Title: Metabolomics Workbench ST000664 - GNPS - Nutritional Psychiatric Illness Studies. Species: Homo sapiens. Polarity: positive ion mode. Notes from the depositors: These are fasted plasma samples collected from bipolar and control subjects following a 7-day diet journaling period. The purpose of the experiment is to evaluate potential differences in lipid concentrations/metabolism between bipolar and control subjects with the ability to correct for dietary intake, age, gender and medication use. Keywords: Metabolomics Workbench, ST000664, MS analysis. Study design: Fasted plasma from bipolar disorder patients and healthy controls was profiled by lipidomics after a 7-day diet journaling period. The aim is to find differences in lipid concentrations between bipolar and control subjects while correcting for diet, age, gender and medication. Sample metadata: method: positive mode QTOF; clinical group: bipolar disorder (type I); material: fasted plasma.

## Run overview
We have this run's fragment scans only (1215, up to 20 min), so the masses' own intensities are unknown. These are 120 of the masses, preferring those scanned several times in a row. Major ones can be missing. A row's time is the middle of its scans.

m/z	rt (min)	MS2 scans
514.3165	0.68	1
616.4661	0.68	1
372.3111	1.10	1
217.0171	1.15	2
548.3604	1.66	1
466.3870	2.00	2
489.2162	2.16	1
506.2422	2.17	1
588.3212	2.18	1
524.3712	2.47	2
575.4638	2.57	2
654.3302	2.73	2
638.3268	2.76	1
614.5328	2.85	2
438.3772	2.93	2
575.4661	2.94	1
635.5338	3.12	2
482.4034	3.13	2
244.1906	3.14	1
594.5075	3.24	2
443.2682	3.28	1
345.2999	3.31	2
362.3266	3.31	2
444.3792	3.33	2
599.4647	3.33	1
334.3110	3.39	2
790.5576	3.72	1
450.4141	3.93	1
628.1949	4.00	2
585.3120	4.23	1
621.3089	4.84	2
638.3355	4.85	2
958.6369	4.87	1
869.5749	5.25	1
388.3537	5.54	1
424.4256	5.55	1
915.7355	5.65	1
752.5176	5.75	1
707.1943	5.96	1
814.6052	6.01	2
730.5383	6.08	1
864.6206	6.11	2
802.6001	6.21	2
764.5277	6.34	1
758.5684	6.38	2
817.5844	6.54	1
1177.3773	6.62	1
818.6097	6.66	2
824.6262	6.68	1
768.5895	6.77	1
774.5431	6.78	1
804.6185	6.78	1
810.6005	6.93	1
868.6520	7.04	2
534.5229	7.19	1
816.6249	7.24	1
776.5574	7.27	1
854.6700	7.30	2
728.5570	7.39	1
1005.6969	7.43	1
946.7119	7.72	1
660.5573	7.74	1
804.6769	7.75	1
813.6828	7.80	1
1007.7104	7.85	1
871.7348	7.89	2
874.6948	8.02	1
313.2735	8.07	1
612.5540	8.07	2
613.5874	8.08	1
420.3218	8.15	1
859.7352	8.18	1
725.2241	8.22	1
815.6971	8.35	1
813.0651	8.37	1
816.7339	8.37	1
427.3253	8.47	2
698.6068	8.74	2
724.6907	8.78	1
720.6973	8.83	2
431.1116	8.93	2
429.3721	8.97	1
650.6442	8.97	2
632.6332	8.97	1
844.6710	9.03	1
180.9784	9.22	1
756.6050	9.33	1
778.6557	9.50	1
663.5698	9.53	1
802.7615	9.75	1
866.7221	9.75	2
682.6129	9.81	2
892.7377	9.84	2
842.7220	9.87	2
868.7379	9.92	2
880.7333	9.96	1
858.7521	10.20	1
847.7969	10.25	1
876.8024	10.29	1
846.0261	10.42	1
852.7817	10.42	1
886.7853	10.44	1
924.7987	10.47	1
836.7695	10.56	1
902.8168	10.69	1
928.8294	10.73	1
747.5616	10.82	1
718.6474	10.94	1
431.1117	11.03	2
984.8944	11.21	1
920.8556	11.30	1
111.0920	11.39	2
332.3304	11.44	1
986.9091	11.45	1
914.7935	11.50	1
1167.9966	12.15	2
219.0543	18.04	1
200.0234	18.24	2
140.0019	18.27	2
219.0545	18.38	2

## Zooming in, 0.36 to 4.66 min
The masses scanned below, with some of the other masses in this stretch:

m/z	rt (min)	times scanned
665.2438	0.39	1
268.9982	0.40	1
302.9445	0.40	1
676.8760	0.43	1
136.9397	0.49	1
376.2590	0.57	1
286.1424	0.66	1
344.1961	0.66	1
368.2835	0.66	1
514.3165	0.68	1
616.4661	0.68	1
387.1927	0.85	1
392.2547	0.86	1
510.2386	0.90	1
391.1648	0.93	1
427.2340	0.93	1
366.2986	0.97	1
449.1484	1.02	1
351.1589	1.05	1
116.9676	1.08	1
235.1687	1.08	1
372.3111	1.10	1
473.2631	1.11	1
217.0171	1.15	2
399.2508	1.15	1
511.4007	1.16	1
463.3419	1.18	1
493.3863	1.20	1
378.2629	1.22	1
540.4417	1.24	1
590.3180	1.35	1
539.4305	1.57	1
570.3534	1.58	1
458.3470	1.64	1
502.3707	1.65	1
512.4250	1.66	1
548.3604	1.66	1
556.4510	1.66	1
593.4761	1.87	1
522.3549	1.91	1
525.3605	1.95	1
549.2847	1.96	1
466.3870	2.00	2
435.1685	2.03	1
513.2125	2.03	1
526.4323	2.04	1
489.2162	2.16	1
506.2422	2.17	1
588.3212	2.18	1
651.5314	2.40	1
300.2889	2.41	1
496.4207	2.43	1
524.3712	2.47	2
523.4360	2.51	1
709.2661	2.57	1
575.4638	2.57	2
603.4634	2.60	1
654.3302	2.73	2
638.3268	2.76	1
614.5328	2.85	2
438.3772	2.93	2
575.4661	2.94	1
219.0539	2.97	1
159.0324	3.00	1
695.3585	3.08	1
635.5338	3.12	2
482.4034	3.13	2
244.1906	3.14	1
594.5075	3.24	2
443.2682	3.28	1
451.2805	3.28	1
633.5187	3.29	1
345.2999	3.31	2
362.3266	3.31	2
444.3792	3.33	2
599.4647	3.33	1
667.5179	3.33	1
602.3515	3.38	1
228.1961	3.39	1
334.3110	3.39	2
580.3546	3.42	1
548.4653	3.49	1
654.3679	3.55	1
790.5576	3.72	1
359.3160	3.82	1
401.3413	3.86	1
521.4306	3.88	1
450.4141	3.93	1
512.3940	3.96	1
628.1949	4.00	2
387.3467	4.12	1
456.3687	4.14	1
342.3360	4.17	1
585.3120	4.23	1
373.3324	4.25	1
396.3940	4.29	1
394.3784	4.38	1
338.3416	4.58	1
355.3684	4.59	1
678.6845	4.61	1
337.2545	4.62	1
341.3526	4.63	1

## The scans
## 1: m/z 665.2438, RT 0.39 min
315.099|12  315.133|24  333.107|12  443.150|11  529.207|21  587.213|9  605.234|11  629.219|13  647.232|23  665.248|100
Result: C32H40F2N2O9P+ fits the precursor's mass; [M+H]+ of C32H39F2N2O9P. Structure not assigned.
Peaks:
  m/z 629.219 C32H37FNO9P+•
  m/z 647.232 C32H38F2N2O8P+ (loss of H2O)
  m/z 665.248 precursor

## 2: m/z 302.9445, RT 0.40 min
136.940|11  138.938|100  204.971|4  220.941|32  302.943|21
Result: Likely inorganic or metal-containing ion. Estimated probability 0.80.

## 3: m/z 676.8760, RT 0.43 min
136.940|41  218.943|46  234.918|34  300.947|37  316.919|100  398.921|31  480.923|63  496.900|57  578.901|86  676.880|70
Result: Likely inorganic or metal-containing ion. Estimated probability 0.80.

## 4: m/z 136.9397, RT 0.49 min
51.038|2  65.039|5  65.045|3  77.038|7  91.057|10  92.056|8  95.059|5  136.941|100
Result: Formula: undetermined. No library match.

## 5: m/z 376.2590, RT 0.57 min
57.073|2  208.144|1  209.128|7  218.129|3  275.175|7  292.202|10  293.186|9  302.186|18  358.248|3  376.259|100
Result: Ion formula C21H34N3O3+; adduct and structure open. Estimated probability 0.94.
Peaks:
  m/z 208.144 C11H18N3O+
  m/z 209.128 C11H17N2O2+
  m/z 218.129 C12H16N3O+
  m/z 275.175 C16H23N2O2+
  m/z 292.202 C16H26N3O2+ (loss of C5H8O)
  m/z 293.186 C16H25N2O3+ (loss of C5H9N)
  m/z 302.186 C17H24N3O2+ (loss of C4H10O)
  m/z 358.248 C21H32N3O2+ (loss of H2O)
  m/z 376.259 precursor

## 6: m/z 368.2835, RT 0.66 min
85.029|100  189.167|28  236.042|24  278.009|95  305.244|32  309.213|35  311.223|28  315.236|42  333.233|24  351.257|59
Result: Neutral losses: C3H9N to 309.213. Low-mass fragments fit 85.029 C4H5O2+. Formula: undetermined. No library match.

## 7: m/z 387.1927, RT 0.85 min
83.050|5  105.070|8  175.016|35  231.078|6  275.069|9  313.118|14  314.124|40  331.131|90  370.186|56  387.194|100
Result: Neutral losses: C4H8 to 331.131. Low-mass fragments fit 105.070 C8H9+, 83.050 C5H7O+. Formula: undetermined. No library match.

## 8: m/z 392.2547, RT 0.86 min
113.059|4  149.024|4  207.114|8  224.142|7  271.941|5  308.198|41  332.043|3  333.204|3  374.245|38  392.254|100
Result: C21H34N3O4+; most likely C21H33N3O4 as [M+H]+. No structure assigned. Estimated probability 0.93. Class: Benzene and substituted derivatives.
Peaks:
  m/z 113.059 C6H9O2+
  m/z 149.024 C8H5O3+
  m/z 207.114 C11H15N2O2+
  m/z 224.142 C13H20O3+•
  m/z 308.198 C16H26N3O3+ (loss of C5H8O)
  m/z 374.245 C21H32N3O3+ (loss of H2O)
  m/z 392.254 precursor
Ranked candidates for C21H33N3O4 [M+H]+:
  CC(C)(C)C(=O)Nc1cc(NC(=O)C(C)(C)C)c(O)c(NC(=O)C(C)(C)C)c1 (in silico), p=12%
  not listed, p=88%

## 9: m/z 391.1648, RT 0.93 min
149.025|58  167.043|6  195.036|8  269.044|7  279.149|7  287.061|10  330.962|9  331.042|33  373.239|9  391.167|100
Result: Best ion formula, uncertain: C23H23N2O4+.

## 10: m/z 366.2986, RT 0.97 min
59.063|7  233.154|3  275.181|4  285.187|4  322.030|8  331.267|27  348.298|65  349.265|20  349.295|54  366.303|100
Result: Best ion formula, uncertain: C22H40NO3+.

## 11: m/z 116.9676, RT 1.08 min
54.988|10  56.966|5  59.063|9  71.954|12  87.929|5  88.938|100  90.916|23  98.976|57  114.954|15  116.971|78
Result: Likely inorganic or metal-containing ion. Estimated probability 0.80.

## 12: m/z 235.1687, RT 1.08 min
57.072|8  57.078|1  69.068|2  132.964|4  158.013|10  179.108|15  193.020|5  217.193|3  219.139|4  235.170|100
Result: C15H23O2+; most likely C15H22O2 as [M+H]+. No structure assigned.

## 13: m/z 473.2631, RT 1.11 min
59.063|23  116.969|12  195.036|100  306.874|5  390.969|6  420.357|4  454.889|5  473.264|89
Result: Best ion formula, uncertain: C22H43NaO7P+. This ion alone may not settle the call.

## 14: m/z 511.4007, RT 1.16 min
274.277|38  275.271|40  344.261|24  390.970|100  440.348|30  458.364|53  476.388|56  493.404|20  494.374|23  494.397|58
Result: Formula: undetermined. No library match.

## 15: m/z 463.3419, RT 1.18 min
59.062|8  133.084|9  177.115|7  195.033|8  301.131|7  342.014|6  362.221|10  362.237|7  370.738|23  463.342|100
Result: Formula: undetermined. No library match.

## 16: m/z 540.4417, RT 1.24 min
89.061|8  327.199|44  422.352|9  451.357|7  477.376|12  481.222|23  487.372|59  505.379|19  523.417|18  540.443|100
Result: Neutral losses: NH3 to 523.417. Low-mass fragments fit 89.061 C4H9O2+. Formula: undetermined. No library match.

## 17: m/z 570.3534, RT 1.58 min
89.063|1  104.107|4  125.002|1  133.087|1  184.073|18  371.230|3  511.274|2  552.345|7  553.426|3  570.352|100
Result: lysophosphatidylcholine; LPC 22:5; C30H52NO7P; [M+H]+. The chain is known only by its carbons and double bonds.
Peaks:
  m/z 104.107 C5H14NO+
  m/z 184.073 C5H15NO4P+
  m/z 552.345 C30H51NO6P+ (loss of H2O)
  m/z 570.352 precursor

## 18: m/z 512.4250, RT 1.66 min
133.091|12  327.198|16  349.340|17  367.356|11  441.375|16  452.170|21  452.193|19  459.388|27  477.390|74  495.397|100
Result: Neutral losses: H2O + NH3 to 477.390. Ranked ion formulas (unconfirmed): C29H58N3O2S+ 0.11. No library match.

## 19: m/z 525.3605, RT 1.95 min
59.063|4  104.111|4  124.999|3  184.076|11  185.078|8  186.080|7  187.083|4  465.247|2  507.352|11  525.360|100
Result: Neutral losses: H2O to 507.352. Ranked ion formulas (unconfirmed): C27H49N4O6+ 0.08. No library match.

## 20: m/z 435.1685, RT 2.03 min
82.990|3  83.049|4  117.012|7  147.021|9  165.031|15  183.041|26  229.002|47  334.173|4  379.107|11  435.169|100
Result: C19H33O7P2+; most likely C19H32O7P2 as [M+H]+. No structure assigned. Estimated probability 0.94. Class: Benzene and substituted derivatives.
Peaks:
  m/z 82.990 H4O3P+
  m/z 83.049 C5H7O+
  m/z 147.021 C5H8O3P+
  m/z 165.031 C5H10O4P+
  m/z 229.002 C5H11O6P2+
  m/z 379.107 C15H25O7P2+ (loss of C4H8)
  m/z 435.169 precursor
Ranked candidates for C19H32O7P2 [M+H]+:
  CC(C)(C)c1ccc(OP2OCC(CO)(COP(O)O)CO2)c(C(C)(C)C)c1 (in silico), p=20%
  not listed, p=80%

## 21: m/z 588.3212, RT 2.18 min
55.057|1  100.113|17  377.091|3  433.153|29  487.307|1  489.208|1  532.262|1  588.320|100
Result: Low-mass fragments fit 100.113 C6H14N+. Ranked ion formulas (unconfirmed): C29H52NO7P2+ 0.13. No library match.

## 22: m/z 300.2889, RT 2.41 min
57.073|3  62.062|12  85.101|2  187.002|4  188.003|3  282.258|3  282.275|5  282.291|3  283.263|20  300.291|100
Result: Lipid: NAE 16:0 (C18H37NO2, [M+H]+). Branching and the place of the chain on the backbone are not determined.
Peaks:
  m/z 85.101 C6H13+
  m/z 283.263 C18H35O2+ (loss of NH3)
  m/z 300.291 precursor

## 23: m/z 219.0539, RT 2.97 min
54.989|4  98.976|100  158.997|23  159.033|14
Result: Likely metal adduct ion. Estimated probability 0.60.

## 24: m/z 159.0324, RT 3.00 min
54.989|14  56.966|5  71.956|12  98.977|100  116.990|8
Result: Likely inorganic or metal-containing ion. Estimated probability 0.80.

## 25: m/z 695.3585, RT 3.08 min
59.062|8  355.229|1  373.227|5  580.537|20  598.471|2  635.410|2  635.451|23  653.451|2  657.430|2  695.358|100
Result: Best ion formula, uncertain: C35H57N2O8P2+. This ion alone may not settle the call.

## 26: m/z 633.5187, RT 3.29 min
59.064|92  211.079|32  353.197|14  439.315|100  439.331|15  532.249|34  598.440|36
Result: Best ion formula, uncertain: C38H69N2O5+. This ion alone may not settle the call.

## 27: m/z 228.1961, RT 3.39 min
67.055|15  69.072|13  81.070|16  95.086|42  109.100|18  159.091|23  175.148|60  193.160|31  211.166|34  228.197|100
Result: Ion formula C13H26NO2+; adduct and structure open. Estimated probability 1.00. Class: Fatty Acyls.
Peaks:
  m/z 67.055 C5H7+
  m/z 81.070 C6H9+
  m/z 95.086 C7H11+
  m/z 175.148 C13H19+ (loss of 2 H2O + NH3)
  m/z 193.160 C13H21O+ (loss of H2O + NH3)
  m/z 228.197 precursor

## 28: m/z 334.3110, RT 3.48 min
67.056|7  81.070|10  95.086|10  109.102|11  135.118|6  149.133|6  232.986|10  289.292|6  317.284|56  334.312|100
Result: Ion formula C22H40NO+; adduct and structure open. Estimated probability 0.99.
Peaks:
  m/z 81.070 C6H9+
  m/z 95.086 C7H11+
  m/z 109.102 C8H13+
  m/z 135.118 C10H15+
  m/z 149.133 C11H17+
  m/z 289.292 C21H37+ (loss of CH3NO)
  m/z 317.284 C22H37O+ (loss of NH3)
  m/z 334.312 precursor

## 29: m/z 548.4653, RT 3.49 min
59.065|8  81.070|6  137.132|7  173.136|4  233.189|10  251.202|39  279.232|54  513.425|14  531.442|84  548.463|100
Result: Neutral losses: NH3 to 531.442. Low-mass fragments fit 81.070 C6H9+. Formula: undetermined. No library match.

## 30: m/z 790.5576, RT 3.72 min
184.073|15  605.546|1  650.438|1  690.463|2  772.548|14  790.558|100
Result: Best ion formula, uncertain: C42H81NO10P+. Estimated probability 0.90. Class: Glycerophospholipids.
Peaks:
  m/z 184.073 C5H15NO4P+
  m/z 650.438 C33H65NO9P+
  m/z 690.463 C40H67O7P+•
  m/z 772.548 C42H79NO9P+ (loss of H2O)
  m/z 790.558 precursor

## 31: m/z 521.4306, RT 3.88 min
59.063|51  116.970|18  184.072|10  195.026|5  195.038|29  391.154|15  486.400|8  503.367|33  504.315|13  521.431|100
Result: Best ion formula, uncertain: C31H57N2O4+. This ion alone may not settle the call.

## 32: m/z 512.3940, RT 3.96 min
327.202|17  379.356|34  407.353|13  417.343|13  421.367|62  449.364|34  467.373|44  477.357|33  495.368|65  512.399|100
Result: C29H54NO6+; most likely C29H50O6 as [M+NH4]+. No structure assigned. Estimated probability 0.87.
Peaks:
  m/z 379.356 C25H47O2+
  m/z 407.353 C26H47O3+
  m/z 421.367 C27H49O3+ (loss of C2H5NO3)
  m/z 449.364 C28H49O4+ (loss of CH5NO2)
  m/z 467.373 C28H51O5+ (loss of CH3NO)
  m/z 477.357 C29H49O5+ (loss of H2O + NH3)
  m/z 495.368 C29H51O6+ (loss of NH3)
  m/z 512.399 precursor

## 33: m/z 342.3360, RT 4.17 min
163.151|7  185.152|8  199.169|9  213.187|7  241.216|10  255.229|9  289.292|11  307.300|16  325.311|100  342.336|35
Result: Ion formula C21H44NO2+; adduct and structure open. Estimated probability 0.97.
Peaks:
  m/z 199.169 C12H23O2+
  m/z 213.187 C13H25O2+
  m/z 241.216 C15H29O2+
  m/z 307.300 C21H39O+ (loss of H2O + NH3)
  m/z 325.311 C21H41O2+ (loss of NH3)
  m/z 342.336 precursor

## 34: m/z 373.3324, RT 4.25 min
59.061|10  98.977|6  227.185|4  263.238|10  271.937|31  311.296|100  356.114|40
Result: [M+H]+ of C22H44O4; a weak lead is 2-(2-hydroxyethoxy)ethyl octadecanoate, CCCCCCCCCCCCCCCCCC(=O)OCCOCCO or something close to it. Estimated probability 0.53. Class: Fatty Acyls.
Peaks:
  m/z 311.296 C20H39O2+ (loss of C2H6O2)

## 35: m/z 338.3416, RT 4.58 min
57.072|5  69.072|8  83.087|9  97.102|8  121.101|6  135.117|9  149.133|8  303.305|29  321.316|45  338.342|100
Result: Lipid FA 22:1 amide (C22H43NO, [M+H]+), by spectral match. Double-bond position and branching are not determined. (fatty acid amide).
Peaks:
  m/z 83.087 C6H11+
  m/z 97.102 C7H13+
  m/z 121.101 C9H13+
  m/z 135.117 C10H15+
  m/z 149.133 C11H17+
  m/z 303.305 C22H39+ (loss of H2O + NH3)
  m/z 321.316 C22H41O+ (loss of NH3)
  m/z 338.342 precursor

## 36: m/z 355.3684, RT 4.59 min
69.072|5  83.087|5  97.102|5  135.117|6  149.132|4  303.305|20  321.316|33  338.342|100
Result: Appears at about the same time as scan 35, and together they fit one molecule, C22H43NO, as [M+H]+ there and [M+NH4]+ here. The ion is then C22H47N2O+.
Peaks:
  m/z 83.087 C6H11+
  m/z 97.102 C7H13+
  m/z 135.117 C10H15+
  m/z 149.132 C11H17+
  m/z 338.342 C22H44NO+ (loss of NH3)

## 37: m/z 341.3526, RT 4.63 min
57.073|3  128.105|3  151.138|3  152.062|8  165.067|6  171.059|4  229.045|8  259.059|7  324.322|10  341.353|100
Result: Formula: undetermined. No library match.

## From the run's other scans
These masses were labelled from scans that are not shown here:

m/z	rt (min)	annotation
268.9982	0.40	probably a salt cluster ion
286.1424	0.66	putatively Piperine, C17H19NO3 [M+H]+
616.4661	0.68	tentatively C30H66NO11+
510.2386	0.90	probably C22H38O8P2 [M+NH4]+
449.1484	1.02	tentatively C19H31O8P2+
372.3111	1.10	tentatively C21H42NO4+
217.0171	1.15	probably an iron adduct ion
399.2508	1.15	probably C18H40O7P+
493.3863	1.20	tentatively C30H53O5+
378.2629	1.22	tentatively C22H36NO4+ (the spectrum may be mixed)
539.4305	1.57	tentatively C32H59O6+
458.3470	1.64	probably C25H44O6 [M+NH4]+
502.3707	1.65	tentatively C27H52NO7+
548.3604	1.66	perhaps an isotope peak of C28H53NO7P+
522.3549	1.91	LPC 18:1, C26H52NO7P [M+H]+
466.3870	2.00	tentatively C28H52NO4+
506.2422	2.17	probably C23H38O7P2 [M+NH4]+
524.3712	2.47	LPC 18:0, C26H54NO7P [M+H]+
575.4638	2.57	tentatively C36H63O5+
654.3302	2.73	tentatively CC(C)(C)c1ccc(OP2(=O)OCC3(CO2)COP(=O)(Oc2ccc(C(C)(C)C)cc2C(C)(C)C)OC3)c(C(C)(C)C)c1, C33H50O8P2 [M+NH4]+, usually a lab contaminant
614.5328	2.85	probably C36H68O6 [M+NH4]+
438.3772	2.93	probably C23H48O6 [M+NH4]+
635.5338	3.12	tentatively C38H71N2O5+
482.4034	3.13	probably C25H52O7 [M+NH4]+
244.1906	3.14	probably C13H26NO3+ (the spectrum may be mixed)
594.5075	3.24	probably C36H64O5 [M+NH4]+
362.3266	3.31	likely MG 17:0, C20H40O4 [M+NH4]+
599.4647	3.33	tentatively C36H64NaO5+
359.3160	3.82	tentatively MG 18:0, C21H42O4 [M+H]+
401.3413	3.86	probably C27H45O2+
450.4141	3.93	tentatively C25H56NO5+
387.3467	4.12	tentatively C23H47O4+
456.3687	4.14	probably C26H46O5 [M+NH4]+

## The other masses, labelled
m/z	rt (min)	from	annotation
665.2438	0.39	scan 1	probably C32H39F2N2O9P [M+H]+
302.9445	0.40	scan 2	probably an inorganic or metal-containing ion
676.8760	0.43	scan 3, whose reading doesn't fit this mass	unassigned
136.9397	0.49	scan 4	unassigned
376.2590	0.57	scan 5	C21H34N3O3+
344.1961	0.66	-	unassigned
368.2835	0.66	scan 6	unassigned
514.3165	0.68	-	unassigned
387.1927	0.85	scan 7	unassigned
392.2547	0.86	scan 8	probably C21H33N3O4 [M+H]+
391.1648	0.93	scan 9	tentatively C23H23N2O4+
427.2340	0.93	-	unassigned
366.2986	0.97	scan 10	tentatively C22H40NO3+
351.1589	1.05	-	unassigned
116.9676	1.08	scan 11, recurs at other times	probably an inorganic or metal-containing ion (perhaps background, or a peak's tail)
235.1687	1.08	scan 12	probably C15H22O2 [M+H]+
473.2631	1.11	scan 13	tentatively C22H43NaO7P+
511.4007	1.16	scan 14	unassigned
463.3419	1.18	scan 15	unassigned
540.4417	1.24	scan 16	unassigned
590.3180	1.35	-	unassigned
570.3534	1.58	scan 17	LPC 22:5, C30H52NO7P [M+H]+
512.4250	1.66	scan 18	unassigned
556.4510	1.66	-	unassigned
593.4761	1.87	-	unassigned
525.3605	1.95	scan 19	unassigned
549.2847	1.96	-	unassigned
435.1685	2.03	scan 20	probably C19H32O7P2 [M+H]+
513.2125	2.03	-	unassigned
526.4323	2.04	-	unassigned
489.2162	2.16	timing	probably [M+H]+ of the molecule that gives 506.2422 (C23H38O7P2)
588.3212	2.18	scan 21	unassigned
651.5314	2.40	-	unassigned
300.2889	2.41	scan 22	NAE 16:0, C18H37NO2 [M+H]+
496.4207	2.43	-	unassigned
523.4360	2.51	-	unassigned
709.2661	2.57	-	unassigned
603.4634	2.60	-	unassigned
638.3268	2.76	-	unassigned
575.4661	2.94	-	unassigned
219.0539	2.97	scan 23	probably a metal adduct ion
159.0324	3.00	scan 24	probably an inorganic or metal-containing ion
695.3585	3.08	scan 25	tentatively C35H57N2O8P2+
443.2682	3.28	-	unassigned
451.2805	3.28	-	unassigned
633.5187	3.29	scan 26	tentatively C38H69N2O5+
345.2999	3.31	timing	probably [M+H]+ of the molecule that gives 362.3266 (likely MG 17:0)
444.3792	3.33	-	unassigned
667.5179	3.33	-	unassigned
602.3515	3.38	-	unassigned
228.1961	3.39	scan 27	C13H26NO2+
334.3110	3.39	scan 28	C22H40NO+
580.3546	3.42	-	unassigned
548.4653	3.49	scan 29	unassigned
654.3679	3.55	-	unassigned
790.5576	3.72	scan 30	tentatively C42H81NO10P+
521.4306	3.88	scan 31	tentatively C31H57N2O4+
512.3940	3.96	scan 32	probably C29H50O6 [M+NH4]+
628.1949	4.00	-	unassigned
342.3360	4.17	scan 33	C21H44NO2+
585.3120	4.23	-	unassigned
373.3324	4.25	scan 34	tentatively 2-(2-hydroxyethoxy)ethyl octadecanoate or an isomer, C22H44O4 [M+H]+, usually a lab contaminant
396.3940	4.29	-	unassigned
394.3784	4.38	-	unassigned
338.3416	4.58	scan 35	putatively FA 22:1 amide, C22H43NO [M+H]+, usually a lab contaminant
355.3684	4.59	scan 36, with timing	probably [M+NH4]+ of the molecule that gives 338.3416 (putatively FA 22:1 amide), usually a lab contaminant
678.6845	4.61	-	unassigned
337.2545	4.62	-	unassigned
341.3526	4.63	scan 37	unassigned

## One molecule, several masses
- At 2.17 min, 2 masses probably come from one molecule, C23H38O7P2: 506.2422 [M+NH4]+ and 489.2162 [M+H]+.
- At 3.31 min, 2 masses probably come from one molecule, likely MG 17:0 (C20H40O4): 362.3266 [M+NH4]+ and 345.2999 [M+H]+.
- At 4.58 min, 2 masses probably come from one molecule, putatively FA 22:1 amide (C22H43NO), usually a lab contaminant: 338.3416 [M+H]+ and 355.3684 [M+NH4]+.